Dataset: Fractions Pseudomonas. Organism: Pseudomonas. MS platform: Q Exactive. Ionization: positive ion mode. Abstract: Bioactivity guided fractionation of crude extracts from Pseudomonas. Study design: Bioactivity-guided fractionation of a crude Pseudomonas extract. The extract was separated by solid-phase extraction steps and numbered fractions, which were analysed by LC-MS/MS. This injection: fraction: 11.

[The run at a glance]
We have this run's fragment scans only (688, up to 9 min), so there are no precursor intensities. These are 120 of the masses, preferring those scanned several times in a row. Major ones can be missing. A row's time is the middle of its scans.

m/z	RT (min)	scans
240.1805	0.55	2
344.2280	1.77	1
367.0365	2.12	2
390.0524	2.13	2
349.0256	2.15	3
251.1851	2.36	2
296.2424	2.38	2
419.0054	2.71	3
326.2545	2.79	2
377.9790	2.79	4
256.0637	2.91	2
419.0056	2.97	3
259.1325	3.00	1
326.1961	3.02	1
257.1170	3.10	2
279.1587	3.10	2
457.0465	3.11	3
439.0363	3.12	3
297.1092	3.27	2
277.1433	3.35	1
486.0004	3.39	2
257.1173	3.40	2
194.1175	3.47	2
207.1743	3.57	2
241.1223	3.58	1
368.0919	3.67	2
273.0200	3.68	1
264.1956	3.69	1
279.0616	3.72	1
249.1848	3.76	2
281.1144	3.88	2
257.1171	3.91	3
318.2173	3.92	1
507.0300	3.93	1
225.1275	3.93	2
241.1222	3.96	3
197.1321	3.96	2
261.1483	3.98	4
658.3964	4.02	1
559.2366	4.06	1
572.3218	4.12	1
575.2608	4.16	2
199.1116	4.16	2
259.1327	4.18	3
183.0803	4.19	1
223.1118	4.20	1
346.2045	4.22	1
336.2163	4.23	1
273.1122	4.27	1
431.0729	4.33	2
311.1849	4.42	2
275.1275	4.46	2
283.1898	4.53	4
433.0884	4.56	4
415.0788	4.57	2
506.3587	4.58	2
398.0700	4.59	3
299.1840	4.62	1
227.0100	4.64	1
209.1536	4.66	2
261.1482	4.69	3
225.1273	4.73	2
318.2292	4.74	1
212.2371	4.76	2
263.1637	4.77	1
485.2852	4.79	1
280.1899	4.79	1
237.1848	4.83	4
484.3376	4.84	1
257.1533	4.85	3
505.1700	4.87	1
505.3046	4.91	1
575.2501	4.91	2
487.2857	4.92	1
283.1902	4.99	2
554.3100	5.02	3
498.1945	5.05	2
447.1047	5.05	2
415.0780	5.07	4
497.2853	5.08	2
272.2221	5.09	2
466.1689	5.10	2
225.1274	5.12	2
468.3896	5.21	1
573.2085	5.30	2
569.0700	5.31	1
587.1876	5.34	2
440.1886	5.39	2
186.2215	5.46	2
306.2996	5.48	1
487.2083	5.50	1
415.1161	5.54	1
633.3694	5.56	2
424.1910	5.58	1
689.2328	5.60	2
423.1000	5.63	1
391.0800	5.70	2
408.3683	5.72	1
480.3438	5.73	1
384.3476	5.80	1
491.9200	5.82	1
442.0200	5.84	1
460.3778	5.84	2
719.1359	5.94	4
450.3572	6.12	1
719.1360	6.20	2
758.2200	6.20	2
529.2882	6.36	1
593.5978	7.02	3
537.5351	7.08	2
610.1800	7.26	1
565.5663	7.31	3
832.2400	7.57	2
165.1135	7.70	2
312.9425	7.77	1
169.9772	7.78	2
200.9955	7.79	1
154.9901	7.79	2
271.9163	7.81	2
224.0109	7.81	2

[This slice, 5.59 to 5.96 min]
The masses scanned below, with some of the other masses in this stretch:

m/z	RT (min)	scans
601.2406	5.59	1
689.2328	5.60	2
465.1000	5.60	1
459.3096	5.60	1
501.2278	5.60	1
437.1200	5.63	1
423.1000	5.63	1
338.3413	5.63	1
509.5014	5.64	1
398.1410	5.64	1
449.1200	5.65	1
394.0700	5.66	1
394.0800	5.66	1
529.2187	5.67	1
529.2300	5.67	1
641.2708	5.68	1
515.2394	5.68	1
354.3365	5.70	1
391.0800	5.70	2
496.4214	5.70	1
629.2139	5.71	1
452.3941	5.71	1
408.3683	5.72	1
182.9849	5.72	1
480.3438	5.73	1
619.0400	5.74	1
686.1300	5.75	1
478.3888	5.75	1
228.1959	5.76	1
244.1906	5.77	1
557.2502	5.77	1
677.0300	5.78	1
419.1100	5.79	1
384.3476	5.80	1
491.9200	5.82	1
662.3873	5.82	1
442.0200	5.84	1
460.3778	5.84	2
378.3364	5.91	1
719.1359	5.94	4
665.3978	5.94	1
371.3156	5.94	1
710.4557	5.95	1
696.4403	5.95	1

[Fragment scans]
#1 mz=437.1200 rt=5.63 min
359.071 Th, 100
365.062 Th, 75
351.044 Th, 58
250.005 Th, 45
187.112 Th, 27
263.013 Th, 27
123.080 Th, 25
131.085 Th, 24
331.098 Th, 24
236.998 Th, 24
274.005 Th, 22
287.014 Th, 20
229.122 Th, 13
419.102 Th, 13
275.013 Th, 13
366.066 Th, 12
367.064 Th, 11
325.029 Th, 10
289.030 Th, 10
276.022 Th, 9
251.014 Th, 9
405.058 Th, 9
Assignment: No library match. No confident formula. Fragments with one fitting formula: 131.085 C10H11+, 123.080 C8H11O+.

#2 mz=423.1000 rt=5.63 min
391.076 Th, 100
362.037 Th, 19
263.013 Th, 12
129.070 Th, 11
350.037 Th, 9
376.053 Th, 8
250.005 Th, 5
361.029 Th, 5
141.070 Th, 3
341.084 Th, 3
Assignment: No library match. No confident formula. Fragments with one fitting formula: 129.070 C10H9+.

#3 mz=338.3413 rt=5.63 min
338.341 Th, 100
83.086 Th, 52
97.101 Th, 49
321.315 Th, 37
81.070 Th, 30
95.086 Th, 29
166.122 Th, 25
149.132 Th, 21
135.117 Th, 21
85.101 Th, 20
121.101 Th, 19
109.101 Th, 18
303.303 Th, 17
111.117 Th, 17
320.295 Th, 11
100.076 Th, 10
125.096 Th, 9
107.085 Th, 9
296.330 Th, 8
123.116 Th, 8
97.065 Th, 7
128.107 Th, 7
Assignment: Fragment formulas: 321.315 C22H41O+, 97.101 C7H13+, 83.086 C6H11+, 81.070 C6H9+. Likely formula C22H43NO ([M+H]+, ion C22H44NO+). Class: Fatty Acyls.

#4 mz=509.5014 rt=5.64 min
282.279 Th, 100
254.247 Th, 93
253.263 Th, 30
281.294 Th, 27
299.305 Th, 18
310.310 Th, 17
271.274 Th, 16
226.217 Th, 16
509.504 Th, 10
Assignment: Fragments: 282.279 C18H36NO+, 281.294 C18H37N2+, 254.247 C16H32NO+, 253.263 C16H33N2+. Likely formula C32H64N2O2 ([M+H]+, ion C32H65N2O2+). Class: Fatty Acyls.
Chance of each structure for C32H64N2O2 [M+H]+: N-[2-(tetradecanoylamino)ethyl]hexadecanamide, CCCCCCCCCCCCCCCC(=O)NCCNC(=O)CCCCCCCCCCCCC: 0.50; something else: 0.50

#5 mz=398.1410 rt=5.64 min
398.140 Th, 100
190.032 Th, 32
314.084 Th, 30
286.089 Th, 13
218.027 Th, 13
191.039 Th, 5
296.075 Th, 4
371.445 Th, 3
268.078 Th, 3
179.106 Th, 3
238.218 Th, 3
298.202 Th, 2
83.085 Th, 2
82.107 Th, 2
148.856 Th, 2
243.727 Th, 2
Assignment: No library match. Tentative formulas, best first: C22H24NO4S+ 0.74; C16H25NNaO9+ 0.13. The first would be C22H23NO4S as [M+H]+. Assuming C22H24NO4S+: assigned product ions: 314.084 C17H16NO3S+, 296.075 C17H14NO2S+, 286.089 C16H16NO2S+, 268.078 C16H14NOS+, 218.027 C11H8NO2S+, 190.032 C10H8NOS+.

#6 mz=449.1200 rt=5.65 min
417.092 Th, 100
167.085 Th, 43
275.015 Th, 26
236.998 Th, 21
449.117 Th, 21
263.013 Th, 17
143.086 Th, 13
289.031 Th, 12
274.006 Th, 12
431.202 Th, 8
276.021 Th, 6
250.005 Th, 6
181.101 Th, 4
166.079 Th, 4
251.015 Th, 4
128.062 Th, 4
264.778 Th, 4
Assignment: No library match. Tentative formulas, best first: C20H21N2O10+ 0.32. Fragments with one fitting formula: 143.086 C11H11+.

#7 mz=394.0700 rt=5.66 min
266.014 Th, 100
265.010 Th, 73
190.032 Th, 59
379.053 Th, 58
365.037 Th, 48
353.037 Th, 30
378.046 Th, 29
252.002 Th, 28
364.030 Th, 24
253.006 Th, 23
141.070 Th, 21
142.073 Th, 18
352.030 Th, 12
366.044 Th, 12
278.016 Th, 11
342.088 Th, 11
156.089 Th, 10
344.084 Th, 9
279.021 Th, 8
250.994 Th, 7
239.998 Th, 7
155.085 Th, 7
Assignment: Likely calcium adduct ion: CaC12H22N2O8S+.

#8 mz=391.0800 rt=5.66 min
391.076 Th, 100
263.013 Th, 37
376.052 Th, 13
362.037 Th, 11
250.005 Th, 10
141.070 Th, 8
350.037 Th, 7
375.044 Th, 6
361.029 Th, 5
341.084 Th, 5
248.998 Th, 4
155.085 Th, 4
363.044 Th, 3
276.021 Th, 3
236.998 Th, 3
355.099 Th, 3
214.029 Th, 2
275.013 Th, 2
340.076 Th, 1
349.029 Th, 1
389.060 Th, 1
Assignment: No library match. No confident formula. Fragments with one fitting formula: 155.085 C12H11+, 141.070 C11H9+.

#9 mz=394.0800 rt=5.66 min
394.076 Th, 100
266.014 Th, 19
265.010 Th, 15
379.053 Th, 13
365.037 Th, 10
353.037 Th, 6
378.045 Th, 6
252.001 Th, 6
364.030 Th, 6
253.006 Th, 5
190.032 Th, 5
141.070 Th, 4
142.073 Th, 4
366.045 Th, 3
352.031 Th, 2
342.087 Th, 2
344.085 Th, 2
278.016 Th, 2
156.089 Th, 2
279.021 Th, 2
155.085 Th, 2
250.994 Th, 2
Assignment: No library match. No confident formula. Fragments with one fitting formula: 155.085 C12H11+, 141.070 C11H9+.

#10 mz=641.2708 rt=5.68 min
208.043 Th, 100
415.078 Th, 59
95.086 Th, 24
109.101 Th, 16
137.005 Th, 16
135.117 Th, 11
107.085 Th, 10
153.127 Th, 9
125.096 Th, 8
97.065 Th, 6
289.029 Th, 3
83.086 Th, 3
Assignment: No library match. No confident formula. Fragments with one fitting formula: 153.127 C10H17O+, 135.117 C10H15+, 109.101 C8H13+, 107.085 C8H11+, 95.086 C7H11+.

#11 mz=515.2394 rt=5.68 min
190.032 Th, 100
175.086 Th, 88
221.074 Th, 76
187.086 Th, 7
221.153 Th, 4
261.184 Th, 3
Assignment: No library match. Tentative formulas, best first: C28H39N2O3S2+ 0.09.

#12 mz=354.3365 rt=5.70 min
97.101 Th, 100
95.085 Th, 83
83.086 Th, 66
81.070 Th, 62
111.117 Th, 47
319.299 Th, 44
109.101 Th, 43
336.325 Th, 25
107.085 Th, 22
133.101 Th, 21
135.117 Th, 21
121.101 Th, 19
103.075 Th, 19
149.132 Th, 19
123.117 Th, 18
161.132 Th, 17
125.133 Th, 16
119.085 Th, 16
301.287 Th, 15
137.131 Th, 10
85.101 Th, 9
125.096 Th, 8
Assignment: Assigned ions: 97.101 C7H13+, 95.085 C7H11+, 83.086 C6H11+. Ion formula C22H44NO2+; adduct and structure open.

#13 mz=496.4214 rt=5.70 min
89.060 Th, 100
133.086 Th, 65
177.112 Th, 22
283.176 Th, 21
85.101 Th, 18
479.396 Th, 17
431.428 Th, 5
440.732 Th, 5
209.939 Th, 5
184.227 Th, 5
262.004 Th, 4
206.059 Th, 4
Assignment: [M+NH4]+ of C26H54O7; a weak lead is 3,6,9,12,15,18-Hexaoxadotriacontan-1-ol, CCCCCCCCCCCCCCOCCOCCOCCOCCOCCOCCO or something close to it. This scan alone may not settle the call.

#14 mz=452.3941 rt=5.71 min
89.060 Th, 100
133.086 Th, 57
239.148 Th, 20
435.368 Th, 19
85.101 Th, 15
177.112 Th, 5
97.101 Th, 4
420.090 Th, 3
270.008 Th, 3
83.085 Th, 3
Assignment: Fragment formulas: 435.368 C24H51O6+, 239.148 C10H23O6+, 85.101 C6H13+. [M+NH4]+ of C24H50O6; a weak lead is CCCCCCCCCCCCCCOCCOCCOCCOCCOCCO or something close to it.

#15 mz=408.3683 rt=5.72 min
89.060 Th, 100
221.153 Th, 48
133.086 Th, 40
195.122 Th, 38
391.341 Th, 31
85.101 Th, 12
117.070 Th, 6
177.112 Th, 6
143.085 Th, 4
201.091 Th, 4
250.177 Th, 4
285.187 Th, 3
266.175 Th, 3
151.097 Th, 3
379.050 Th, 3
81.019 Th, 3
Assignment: Fragment formulas: 391.341 C22H47O5+, 195.122 C8H19O5+, 117.070 C9H9+, 85.101 C6H13+. Likely formula C22H46O5 ([M+NH4]+, ion C22H50NO5+). Class: Organooxygen compounds.
Chance of each structure for C22H46O5 [M+NH4]+: 2-[2-[2-(2-tetradecoxyethoxy)ethoxy]ethoxy]ethanol, CCCCCCCCCCCCCCOCCOCCOCCOCCO: 0.49; CCCCCCCCCCC(C)CCOCCOCCOCCOCCO (in silico): 0.03; something else: 0.48

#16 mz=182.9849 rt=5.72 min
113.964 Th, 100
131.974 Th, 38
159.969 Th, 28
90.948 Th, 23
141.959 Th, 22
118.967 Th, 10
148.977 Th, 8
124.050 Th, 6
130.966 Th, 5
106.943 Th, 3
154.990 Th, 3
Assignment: Likely inorganic or metal-containing ion.

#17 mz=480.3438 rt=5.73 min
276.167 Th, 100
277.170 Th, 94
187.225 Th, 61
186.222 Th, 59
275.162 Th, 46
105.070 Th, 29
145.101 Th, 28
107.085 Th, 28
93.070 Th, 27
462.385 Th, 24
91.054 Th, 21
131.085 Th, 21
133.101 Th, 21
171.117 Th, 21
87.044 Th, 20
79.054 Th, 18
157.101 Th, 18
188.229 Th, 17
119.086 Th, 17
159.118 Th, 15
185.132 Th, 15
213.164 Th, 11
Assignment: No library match. No confident formula. Fragments with one fitting formula: 145.101 C11H13+, 107.085 C8H11+, 105.070 C8H9+, 93.070 C7H9+, 91.054 C7H7+.

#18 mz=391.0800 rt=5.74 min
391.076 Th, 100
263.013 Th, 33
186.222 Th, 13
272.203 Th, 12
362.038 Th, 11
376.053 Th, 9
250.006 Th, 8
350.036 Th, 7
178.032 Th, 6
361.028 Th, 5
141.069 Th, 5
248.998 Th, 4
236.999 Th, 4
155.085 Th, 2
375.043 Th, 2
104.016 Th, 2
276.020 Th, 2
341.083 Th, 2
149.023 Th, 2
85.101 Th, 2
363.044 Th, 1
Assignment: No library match. No confident formula. Fragments with one fitting formula: 155.085 C12H11+, 141.069 C11H9+.

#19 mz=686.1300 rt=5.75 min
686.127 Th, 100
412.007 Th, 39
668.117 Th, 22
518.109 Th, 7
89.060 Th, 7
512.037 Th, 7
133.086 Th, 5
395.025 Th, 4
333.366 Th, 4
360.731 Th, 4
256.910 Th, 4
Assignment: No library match. Tentative formulas, best first: C38H24NO12+ 0.27. Fragments with one fitting formula: 133.086 C6H13O3+, 89.060 C4H9O2+.

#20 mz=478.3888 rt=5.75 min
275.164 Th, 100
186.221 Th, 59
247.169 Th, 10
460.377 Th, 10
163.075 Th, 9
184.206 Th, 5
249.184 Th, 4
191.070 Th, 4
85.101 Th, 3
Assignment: Fragments: 460.377 C29H50NO3+, 247.169 C16H23O2+, 186.221 C12H28N+, 163.075 C10H11O2+. Tentative composition C29H52NO4+. Some main peaks are unassigned, so the spectrum may be mixed.

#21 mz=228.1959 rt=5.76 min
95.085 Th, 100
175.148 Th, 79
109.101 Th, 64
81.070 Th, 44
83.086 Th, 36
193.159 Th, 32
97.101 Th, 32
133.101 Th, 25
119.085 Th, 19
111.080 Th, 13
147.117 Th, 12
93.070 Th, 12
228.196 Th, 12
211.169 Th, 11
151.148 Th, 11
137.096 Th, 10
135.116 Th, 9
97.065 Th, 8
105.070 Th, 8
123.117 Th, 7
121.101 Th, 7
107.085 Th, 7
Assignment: Fragment formulas: 175.148 C13H19+, 109.101 C8H13+, 95.085 C7H11+. Ion formula C13H26NO2+; adduct and structure open. Class: Fatty Acyls.

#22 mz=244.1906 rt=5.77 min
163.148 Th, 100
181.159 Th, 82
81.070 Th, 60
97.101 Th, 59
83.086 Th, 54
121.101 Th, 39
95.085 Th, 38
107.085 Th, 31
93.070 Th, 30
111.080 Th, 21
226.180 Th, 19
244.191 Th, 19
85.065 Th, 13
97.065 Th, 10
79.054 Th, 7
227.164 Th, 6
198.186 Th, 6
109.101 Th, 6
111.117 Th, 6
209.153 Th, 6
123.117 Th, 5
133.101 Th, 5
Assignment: Fragment formulas: 181.159 C12H21O+, 163.148 C12H19+, 81.070 C6H9+. Ion formula C13H26NO3+; adduct and structure open.

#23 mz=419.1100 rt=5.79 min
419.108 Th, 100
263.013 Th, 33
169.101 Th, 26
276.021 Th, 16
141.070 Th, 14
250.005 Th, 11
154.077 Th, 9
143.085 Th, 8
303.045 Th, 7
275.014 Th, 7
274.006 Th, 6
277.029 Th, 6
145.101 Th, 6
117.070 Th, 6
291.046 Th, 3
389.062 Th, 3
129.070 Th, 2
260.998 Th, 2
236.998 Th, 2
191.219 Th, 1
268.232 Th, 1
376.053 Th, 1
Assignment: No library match. No confident formula. Fragments with one fitting formula: 169.101 C13H13+, 145.101 C11H13+, 143.085 C11H11+, 141.070 C11H9+, 117.070 C9H9+.

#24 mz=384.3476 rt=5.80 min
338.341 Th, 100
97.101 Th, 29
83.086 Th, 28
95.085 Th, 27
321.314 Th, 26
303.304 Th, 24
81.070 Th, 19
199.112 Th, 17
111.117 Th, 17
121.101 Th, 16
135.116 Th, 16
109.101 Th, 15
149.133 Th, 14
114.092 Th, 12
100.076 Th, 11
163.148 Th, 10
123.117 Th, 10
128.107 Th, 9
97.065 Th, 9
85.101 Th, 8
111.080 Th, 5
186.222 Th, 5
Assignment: Fragment formulas: 338.341 C22H44NO+, 97.101 C7H13+, 95.085 C7H11+, 83.086 C6H11+. Likely formula C23H45NO3 ([M+H]+, ion C23H46NO3+).
Chance of each structure for C23H45NO3 [M+H]+: 23-amino-23-oxotricosanoic acid, NC(=O)CCCCCCCCCCCCCCCCCCCCCC(=O)O: 0.14; something else: 0.86

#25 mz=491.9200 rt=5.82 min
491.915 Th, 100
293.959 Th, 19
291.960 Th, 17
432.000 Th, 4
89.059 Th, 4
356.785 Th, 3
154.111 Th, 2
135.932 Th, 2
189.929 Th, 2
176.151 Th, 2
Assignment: Likely inorganic or metal-containing ion.

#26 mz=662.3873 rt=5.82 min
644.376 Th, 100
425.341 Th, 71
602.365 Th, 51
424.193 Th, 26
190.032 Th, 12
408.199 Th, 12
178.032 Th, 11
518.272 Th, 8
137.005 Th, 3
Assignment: Fragments: 644.376 C40H54NO4S+, 602.365 C38H52NO3S+, 425.341 C29H45O2+, 424.193 C25H30NO3S+. Tentative composition C40H56NO5S+.

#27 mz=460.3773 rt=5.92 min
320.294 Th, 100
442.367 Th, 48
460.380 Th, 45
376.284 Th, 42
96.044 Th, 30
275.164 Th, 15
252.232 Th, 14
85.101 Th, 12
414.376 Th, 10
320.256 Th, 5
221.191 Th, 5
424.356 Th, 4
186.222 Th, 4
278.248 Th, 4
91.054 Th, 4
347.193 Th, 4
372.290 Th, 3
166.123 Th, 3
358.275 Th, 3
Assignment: Fragments: 442.367 C29H48NO2+, 376.284 C23H38NO3+, 320.294 C21H38NO+, 275.164 C17H23O3+, 252.232 C16H30NO+, 96.044 C5H6NO+. Ion formula C29H50NO3+; adduct and structure open.

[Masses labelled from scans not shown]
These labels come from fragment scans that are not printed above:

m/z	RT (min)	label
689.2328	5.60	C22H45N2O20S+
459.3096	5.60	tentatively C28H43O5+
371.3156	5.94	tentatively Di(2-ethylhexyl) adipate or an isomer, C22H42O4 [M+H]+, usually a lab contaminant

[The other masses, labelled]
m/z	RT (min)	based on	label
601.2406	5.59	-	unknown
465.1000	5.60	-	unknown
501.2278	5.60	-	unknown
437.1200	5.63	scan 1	unknown
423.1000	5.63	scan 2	unknown
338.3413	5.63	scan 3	probably C22H43NO [M+H]+
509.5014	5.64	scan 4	probably C32H64N2O2 [M+H]+
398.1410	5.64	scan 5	unknown
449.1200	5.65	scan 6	unknown
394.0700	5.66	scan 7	probably a calcium adduct ion
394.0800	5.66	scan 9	unknown
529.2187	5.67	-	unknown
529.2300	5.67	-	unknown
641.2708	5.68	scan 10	unknown
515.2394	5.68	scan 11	unknown
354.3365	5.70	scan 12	C22H44NO2+
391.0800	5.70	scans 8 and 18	unknown
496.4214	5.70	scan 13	tentatively 3,6,9,12,15,18-Hexaoxadotriacontan-1-ol or an isomer, C26H54O7 [M+NH4]+, usually a lab contaminant
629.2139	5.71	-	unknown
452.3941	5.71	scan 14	tentatively CCCCCCCCCCCCCCOCCOCCOCCOCCOCCO or an isomer, C24H50O6 [M+NH4]+, usually a lab contaminant
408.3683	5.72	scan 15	probably C22H46O5 [M+NH4]+
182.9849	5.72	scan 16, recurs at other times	probably an inorganic or metal-containing ion (perhaps background, or a peak's tail)
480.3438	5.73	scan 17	unknown
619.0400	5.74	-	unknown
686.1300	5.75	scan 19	unknown
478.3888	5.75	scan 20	tentatively C29H52NO4+ (the spectrum may be mixed)
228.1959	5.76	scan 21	C13H26NO2+
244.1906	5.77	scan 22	C13H26NO3+
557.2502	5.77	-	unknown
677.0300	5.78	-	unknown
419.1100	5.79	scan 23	unknown
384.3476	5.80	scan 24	probably C23H45NO3 [M+H]+
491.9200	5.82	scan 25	probably an inorganic or metal-containing ion
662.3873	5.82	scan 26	tentatively C40H56NO5S+
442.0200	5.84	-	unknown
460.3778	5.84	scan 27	C29H50NO3+
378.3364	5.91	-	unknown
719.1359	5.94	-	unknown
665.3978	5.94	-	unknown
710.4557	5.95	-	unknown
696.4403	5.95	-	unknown